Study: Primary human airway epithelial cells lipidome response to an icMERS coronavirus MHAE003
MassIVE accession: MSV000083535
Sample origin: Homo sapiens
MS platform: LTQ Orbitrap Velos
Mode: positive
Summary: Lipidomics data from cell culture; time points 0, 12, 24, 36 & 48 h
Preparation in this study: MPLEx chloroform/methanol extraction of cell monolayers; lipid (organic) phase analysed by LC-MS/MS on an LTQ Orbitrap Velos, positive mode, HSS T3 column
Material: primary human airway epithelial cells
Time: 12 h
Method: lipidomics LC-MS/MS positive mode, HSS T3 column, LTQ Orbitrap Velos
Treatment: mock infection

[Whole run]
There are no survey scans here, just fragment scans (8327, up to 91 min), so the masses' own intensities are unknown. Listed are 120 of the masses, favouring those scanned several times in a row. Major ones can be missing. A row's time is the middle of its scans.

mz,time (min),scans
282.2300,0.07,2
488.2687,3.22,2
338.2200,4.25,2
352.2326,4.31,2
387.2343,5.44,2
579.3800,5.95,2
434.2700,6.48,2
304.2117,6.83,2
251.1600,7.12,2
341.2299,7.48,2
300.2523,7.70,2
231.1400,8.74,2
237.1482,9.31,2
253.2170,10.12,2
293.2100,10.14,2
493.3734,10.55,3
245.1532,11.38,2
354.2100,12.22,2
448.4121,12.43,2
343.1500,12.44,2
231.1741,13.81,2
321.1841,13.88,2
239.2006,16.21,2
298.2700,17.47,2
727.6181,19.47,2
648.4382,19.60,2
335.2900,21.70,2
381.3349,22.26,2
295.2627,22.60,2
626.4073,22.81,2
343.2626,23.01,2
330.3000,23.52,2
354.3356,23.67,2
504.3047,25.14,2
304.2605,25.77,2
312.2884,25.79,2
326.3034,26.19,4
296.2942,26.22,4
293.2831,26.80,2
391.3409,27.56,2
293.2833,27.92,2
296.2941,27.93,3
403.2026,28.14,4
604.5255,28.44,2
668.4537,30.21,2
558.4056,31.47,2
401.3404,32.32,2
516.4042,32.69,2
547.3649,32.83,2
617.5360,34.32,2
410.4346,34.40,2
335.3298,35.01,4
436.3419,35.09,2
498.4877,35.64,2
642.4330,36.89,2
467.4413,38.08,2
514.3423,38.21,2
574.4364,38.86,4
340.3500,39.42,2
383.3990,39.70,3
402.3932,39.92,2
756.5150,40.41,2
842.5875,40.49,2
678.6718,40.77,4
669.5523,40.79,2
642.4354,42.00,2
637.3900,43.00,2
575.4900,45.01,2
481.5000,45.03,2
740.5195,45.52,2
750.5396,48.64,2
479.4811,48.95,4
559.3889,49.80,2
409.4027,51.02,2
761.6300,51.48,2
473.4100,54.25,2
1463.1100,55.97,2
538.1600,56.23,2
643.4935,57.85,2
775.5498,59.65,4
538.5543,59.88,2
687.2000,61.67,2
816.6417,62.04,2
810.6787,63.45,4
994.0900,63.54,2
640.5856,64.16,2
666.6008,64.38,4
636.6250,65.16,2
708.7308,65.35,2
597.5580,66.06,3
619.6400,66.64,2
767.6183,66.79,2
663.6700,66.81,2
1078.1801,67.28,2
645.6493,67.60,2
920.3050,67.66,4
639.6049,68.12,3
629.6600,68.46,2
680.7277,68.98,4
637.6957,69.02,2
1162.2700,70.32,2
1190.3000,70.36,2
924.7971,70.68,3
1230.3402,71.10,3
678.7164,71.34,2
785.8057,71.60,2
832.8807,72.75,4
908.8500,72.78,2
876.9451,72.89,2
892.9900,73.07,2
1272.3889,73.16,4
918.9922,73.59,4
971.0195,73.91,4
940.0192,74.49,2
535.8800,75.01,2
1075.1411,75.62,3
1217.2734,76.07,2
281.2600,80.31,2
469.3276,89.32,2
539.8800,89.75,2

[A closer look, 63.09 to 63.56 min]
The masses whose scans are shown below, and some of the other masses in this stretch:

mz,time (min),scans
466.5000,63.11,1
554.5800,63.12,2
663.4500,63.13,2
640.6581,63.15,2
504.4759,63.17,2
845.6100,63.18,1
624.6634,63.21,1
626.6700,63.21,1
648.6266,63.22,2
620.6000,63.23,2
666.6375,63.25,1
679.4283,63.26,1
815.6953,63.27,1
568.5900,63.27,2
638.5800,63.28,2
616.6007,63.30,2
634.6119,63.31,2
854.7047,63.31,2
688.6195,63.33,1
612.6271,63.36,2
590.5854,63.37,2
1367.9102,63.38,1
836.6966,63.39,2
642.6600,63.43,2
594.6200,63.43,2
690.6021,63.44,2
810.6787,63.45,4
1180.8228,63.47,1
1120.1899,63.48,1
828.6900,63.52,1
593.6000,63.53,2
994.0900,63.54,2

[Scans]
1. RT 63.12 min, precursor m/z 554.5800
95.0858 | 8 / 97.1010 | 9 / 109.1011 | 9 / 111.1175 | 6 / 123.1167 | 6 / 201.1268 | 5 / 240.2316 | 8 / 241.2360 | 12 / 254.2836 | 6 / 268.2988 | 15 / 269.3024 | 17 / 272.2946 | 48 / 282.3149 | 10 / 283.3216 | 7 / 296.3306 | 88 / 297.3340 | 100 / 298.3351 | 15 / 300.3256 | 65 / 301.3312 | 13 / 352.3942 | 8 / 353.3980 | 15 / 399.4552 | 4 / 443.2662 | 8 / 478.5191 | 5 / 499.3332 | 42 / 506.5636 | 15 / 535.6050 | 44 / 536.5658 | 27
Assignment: Fragments with one fitting formula: 123.1167 C9H15+, 111.1175 C8H15+, 109.1011 C8H13+, 97.1010 C7H13+, 95.0858 C7H11+.

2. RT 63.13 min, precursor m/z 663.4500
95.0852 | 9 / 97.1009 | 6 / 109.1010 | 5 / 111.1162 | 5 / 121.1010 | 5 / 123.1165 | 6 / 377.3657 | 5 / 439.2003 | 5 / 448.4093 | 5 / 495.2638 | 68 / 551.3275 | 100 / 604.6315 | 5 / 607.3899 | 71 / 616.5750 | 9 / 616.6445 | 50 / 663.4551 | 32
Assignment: Likely Tris(2,4-di-tert-butylphenyl)phosphate, CC(C)(C)c1ccc(OP(=O)(Oc2ccc(C(C)(C)C)cc2C(C)(C)C)Oc2ccc(C(C)(C)C)cc2C(C)(C)C)c(C(C)(C)C)c1 or a close isomer (C42H63O4P, [M+H]+). Estimated probability 0.89. Class: Organic phosphoric acids and derivatives.
Assigned peaks: m/z 663.4551 C42H64O4P+ (precursor); m/z 607.3899 C38H56O4P+; m/z 551.3275 C34H48O4P+; m/z 495.2638 C30H40O4P+; m/z 439.2003 C26H32O4P+; m/z 123.1165 C9H15+; m/z 121.1010 C9H13+; m/z 111.1162 C8H15+; m/z 109.1010 C8H13+; m/z 97.1009 C7H13+; m/z 95.0852 C7H11+
Candidates for C42H63O4P [M+H]+, with the chance of each: Tris(2,4-di-tert-butylphenyl)phosphate, CC(C)(C)c1ccc(OP(=O)(Oc2ccc(C(C)(C)C)cc2C(C)(C)C)Oc2ccc(C(C)(C)C)cc2C(C)(C)C)c(C(C)(C)C)c1, p=44%; other, p=56%

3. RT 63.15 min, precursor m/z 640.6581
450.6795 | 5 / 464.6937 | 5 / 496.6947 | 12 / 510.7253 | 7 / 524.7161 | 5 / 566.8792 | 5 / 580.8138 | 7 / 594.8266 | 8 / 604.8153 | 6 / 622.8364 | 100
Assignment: Reads as inorganic or metal-containing ion. Estimated probability 0.65.

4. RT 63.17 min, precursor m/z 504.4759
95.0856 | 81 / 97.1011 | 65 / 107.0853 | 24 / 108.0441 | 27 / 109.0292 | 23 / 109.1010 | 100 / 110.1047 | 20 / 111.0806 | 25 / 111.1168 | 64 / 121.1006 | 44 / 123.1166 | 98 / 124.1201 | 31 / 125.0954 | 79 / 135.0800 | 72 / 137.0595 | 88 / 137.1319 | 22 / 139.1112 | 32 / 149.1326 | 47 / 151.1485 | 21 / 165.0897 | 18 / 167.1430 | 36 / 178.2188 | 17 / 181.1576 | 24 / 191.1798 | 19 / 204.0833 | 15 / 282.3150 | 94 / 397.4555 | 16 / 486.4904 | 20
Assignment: Ion formula probably C33H62NO2+. Estimated probability 0.63.
Assigned peaks: m/z 282.3150 C19H40N+; m/z 191.1798 C14H23+; m/z 181.1576 C12H21O+; m/z 167.1430 C11H19O+; m/z 165.0897 C10H13O2+; m/z 151.1485 C11H19+; m/z 149.1326 C11H17+; m/z 139.1112 C9H15O+; m/z 137.1319 C10H17+; m/z 137.0595 C8H9O2+; m/z 135.0800 C9H11O+; m/z 125.0954 C8H13O+; m/z 123.1166 C9H15+; m/z 121.1006 C9H13+; m/z 111.1168 C8H15+; m/z 111.0806 C7H11O+; m/z 109.1010 C8H13+; m/z 109.0292 C6H5O2+; m/z 108.0441 C6H6NO+; m/z 107.0853 C8H11+; m/z 97.1011 C7H13+; m/z 95.0856 C7H11+

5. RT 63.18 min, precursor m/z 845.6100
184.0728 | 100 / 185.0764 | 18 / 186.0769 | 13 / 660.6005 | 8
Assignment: Tentatively the lipid PS 40:2 (C46H86NO10P, [M+H]+). What was isolated is the M+1 isotope of that ion. Estimated probability 0.53.

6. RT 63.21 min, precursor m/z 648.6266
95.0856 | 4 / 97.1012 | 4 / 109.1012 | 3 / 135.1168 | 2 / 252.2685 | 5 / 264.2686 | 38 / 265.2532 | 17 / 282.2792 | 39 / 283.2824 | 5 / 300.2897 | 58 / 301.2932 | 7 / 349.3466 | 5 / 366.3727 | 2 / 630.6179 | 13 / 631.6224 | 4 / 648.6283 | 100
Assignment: [M+H]+ of Cer 18:1;O2/24:1, C42H81NO3 (rule-based lipid annotation). Double-bond positions are not determined.
Assigned peaks: m/z 648.6283 C42H82NO3+ (precursor); m/z 630.6179 C42H80NO2+; m/z 366.3727 C24H48NO+; m/z 349.3466 C24H45O+; m/z 300.2897 C18H38NO2+; m/z 282.2792 C18H36NO+; m/z 265.2532 C18H33O+; m/z 264.2686 C18H34N+; m/z 252.2685 C17H34N+; m/z 135.1168 C10H15+; m/z 109.1012 C8H13+; m/z 97.1012 C7H13+; m/z 95.0856 C7H11+

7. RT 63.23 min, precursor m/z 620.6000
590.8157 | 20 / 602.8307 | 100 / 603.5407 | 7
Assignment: Reads as inorganic or metal-containing ion. Estimated probability 0.65.

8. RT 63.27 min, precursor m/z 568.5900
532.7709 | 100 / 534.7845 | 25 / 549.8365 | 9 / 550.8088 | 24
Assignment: Reads as inorganic or metal-containing ion. Estimated probability 0.65.

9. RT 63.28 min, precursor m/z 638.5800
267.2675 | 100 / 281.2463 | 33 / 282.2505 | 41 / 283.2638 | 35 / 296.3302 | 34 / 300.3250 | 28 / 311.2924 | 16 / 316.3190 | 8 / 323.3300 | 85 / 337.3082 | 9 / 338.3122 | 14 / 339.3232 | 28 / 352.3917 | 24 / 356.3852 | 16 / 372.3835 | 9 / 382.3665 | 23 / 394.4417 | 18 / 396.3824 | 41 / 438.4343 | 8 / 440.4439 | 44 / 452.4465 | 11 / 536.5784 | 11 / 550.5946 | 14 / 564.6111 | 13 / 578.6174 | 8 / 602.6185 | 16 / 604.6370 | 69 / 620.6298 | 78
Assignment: Composition C41H77NNaO2+; not identified further. Another ion of the same compound would help confirm this. Estimated probability 0.96.
Assigned peaks: m/z 536.5784 C36H74NO+; m/z 452.4465 C29H58NO2+; m/z 440.4439 C28H58NO2+; m/z 396.3824 C25H50NO2+; m/z 394.4417 C27H56N+; m/z 382.3665 C24H48NO2+; m/z 372.3835 C23H50NO2+; m/z 352.3917 C24H50N+; m/z 339.3232 C22H43O2+; m/z 323.3300 C22H43O+; m/z 316.3190 C19H42NO2+; m/z 311.2924 C20H39O2+; m/z 300.3250 C19H42NO+; m/z 296.3302 C20H42N+; m/z 283.2638 C18H35O2+; m/z 281.2463 C18H33O2+; m/z 267.2675 C18H35O+

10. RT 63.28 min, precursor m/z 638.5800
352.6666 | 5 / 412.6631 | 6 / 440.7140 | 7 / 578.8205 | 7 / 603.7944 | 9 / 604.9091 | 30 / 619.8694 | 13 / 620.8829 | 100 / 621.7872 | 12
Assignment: Composition C41H77NNaO2+; not identified further. Another ion of the same compound would help confirm this.

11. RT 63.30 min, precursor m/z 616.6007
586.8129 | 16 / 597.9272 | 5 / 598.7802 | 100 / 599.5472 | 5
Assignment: Composition C41H78NO2+; not identified further. A better scan would help confirm this. Some main peaks are unassigned, so the spectrum may be mixed.

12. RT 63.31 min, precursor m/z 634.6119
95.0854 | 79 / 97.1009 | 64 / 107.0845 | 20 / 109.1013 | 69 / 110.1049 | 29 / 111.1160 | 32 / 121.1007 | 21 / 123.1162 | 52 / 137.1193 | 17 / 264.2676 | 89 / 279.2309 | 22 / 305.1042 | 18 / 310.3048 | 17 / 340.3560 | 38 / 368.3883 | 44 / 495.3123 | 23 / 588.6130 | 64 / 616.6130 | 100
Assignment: Composition C41H80NO3+; not identified further. Estimated probability 1.00.
Assigned peaks: m/z 368.3883 C24H50NO+; m/z 340.3560 C22H46NO+; m/z 279.2309 C18H31O2+; m/z 264.2676 C18H34N+; m/z 123.1162 C9H15+; m/z 121.1007 C9H13+; m/z 111.1160 C8H15+; m/z 109.1013 C8H13+; m/z 107.0845 C8H11+; m/z 97.1009 C7H13+; m/z 95.0854 C7H11+

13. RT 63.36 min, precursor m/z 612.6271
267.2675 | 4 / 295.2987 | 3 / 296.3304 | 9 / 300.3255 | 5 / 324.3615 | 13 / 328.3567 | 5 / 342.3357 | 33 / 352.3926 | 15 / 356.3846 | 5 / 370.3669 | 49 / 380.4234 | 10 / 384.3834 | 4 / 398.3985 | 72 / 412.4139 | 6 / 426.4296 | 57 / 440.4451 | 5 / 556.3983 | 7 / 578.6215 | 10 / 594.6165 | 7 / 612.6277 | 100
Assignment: Ion formula probably C39H82NO3+. Estimated probability 0.56.
Assigned peaks: m/z 612.6277 C39H82NO3+ (precursor); m/z 594.6165 C39H80NO2+; m/z 440.4451 C28H58NO2+; m/z 426.4296 C27H56NO2+; m/z 412.4139 C26H54NO2+; m/z 398.3985 C25H52NO2+; m/z 384.3834 C24H50NO2+; m/z 380.4234 C26H54N+; m/z 370.3669 C23H48NO2+; m/z 352.3926 C24H50N+; m/z 342.3357 C21H44NO2+; m/z 328.3567 C21H46NO+; m/z 324.3615 C22H46N+; m/z 300.3255 C19H42NO+; m/z 296.3304 C20H42N+; m/z 295.2987 C20H39O+; m/z 267.2675 C18H35O+

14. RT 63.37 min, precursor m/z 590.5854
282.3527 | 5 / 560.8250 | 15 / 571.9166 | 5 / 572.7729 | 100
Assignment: Composition C39H76NO2+; not identified further. A better scan would help confirm this. Some main peaks are unassigned, so the spectrum may be mixed.

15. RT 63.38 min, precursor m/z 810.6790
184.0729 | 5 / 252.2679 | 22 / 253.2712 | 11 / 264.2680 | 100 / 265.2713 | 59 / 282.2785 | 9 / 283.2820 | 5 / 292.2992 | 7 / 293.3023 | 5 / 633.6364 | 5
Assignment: Level 3: HexCer 18:1;O2/24:1 | C48H91NO8 | [M+H]+.
Assigned peaks: m/z 292.2992 C20H38N+; m/z 282.2785 C18H36NO+; m/z 264.2680 C18H34N+; m/z 252.2679 C17H34N+

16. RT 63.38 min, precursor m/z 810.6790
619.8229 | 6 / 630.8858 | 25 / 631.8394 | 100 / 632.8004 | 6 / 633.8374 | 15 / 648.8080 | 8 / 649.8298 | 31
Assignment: Ion formula probably C48H92NO8+. Some main peaks are unassigned, so the spectrum may be mixed.

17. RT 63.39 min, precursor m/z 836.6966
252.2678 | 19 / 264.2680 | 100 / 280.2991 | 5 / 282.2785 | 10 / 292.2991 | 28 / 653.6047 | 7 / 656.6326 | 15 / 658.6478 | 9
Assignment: [M+H]+ of HexCer 18:1;O2/26:2, C50H93NO8 (rule-based lipid annotation).
Assigned peaks: m/z 658.6478 C44H84NO2+; m/z 656.6326 C44H82NO2+; m/z 653.6047 C41H81O5+; m/z 292.2991 C20H38N+; m/z 282.2785 C18H36NO+; m/z 280.2991 C19H38N+; m/z 264.2680 C18H34N+; m/z 252.2678 C17H34N+

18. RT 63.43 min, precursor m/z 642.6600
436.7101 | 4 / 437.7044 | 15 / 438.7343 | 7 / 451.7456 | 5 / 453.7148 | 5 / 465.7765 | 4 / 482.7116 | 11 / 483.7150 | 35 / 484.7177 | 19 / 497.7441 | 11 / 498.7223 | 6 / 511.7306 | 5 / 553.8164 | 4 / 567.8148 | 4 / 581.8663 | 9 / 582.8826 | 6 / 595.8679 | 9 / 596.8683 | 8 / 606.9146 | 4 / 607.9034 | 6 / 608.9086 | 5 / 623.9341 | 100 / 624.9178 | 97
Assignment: Reads as inorganic or metal-containing ion. Estimated probability 0.65.

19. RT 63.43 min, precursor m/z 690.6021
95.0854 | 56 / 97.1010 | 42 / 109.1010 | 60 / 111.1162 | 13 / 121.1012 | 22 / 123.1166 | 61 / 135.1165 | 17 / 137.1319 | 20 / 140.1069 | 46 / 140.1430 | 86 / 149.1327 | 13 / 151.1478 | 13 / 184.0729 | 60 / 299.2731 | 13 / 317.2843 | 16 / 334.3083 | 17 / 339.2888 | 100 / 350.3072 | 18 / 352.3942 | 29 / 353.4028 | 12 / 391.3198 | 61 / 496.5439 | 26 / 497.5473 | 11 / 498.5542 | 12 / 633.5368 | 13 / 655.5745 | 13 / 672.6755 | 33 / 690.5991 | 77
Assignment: Formula candidates: C43H80NO5+, score 0.72. Assuming C43H80NO5+: assigned product ions: 496.5439 C33H70NO+, 391.3198 C25H43O3+, 352.3942 C24H50N+, 339.2888 C21H39O3+, 334.3083 C22H40NO+, 317.2843 C22H37O+, 299.2731 C22H35+, 151.1478 C11H19+, 149.1327 C11H17+, 137.1319 C10H17+, 135.1165 C10H15+, 123.1166 C9H15+, 121.1012 C9H13+, 111.1162 C8H15+, 109.1010 C8H13+, 97.1010 C7H13+, 95.0854 C7H11+.

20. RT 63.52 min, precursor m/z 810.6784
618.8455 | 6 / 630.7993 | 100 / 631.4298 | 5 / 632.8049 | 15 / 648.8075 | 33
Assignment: Ion formula probably C48H92NO8+. Some main peaks are unassigned, so the spectrum may be mixed.

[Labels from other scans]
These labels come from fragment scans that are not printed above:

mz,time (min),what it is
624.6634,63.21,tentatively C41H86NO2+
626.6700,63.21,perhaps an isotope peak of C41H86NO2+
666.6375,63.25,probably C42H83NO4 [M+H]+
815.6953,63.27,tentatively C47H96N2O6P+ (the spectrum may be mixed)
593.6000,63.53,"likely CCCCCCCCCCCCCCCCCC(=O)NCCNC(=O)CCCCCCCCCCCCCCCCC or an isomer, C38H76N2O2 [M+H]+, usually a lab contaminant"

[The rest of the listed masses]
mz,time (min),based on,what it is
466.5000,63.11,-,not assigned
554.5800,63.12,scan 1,not assigned
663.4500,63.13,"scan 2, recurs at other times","likely Tris(2,4-di-tert-butylphenyl)phosphate or an isomer, C42H63O4P [M+H]+, usually a lab contaminant (perhaps background, or a peak's tail)"
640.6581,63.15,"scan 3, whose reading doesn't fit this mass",not assigned
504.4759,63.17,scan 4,tentatively C33H62NO2+
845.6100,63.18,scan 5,perhaps an isotope peak of C46H87NO10P+
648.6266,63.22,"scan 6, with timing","Cer 18:1;O2/24:1, C42H81NO3 [M+H]+, though it may just be [M+H-H2O]+ of the molecule that gives 666.6375 (C42H83NO4)"
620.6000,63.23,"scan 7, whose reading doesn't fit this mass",not assigned
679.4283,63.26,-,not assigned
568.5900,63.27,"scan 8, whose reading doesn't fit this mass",not assigned
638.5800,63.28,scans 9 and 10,probably C41H77NNaO2+
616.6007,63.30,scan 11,probably C41H78NO2+ (the spectrum may be mixed)
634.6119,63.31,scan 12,C41H80NO3+
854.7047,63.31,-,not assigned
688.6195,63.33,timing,probably [M+Na]+ of the molecule that gives 666.6375 (C42H83NO4)
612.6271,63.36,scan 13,tentatively C39H82NO3+
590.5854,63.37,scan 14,probably C39H76NO2+ (the spectrum may be mixed)
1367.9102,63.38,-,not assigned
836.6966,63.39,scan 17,"HexCer 18:1;O2/26:2, C50H93NO8 [M+H]+"
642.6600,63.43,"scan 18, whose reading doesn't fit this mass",not assigned
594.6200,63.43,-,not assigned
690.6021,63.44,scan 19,not assigned
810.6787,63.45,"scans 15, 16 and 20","HexCer 18:1;O2/24:1, C48H91NO8 [M+H]+"
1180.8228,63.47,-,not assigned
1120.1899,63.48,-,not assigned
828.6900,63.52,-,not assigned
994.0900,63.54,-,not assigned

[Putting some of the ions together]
- At 63.25 min, 2 masses probably come from one molecule, C42H83NO4: 666.6375 [M+H]+ and 688.6195 [M+Na]+.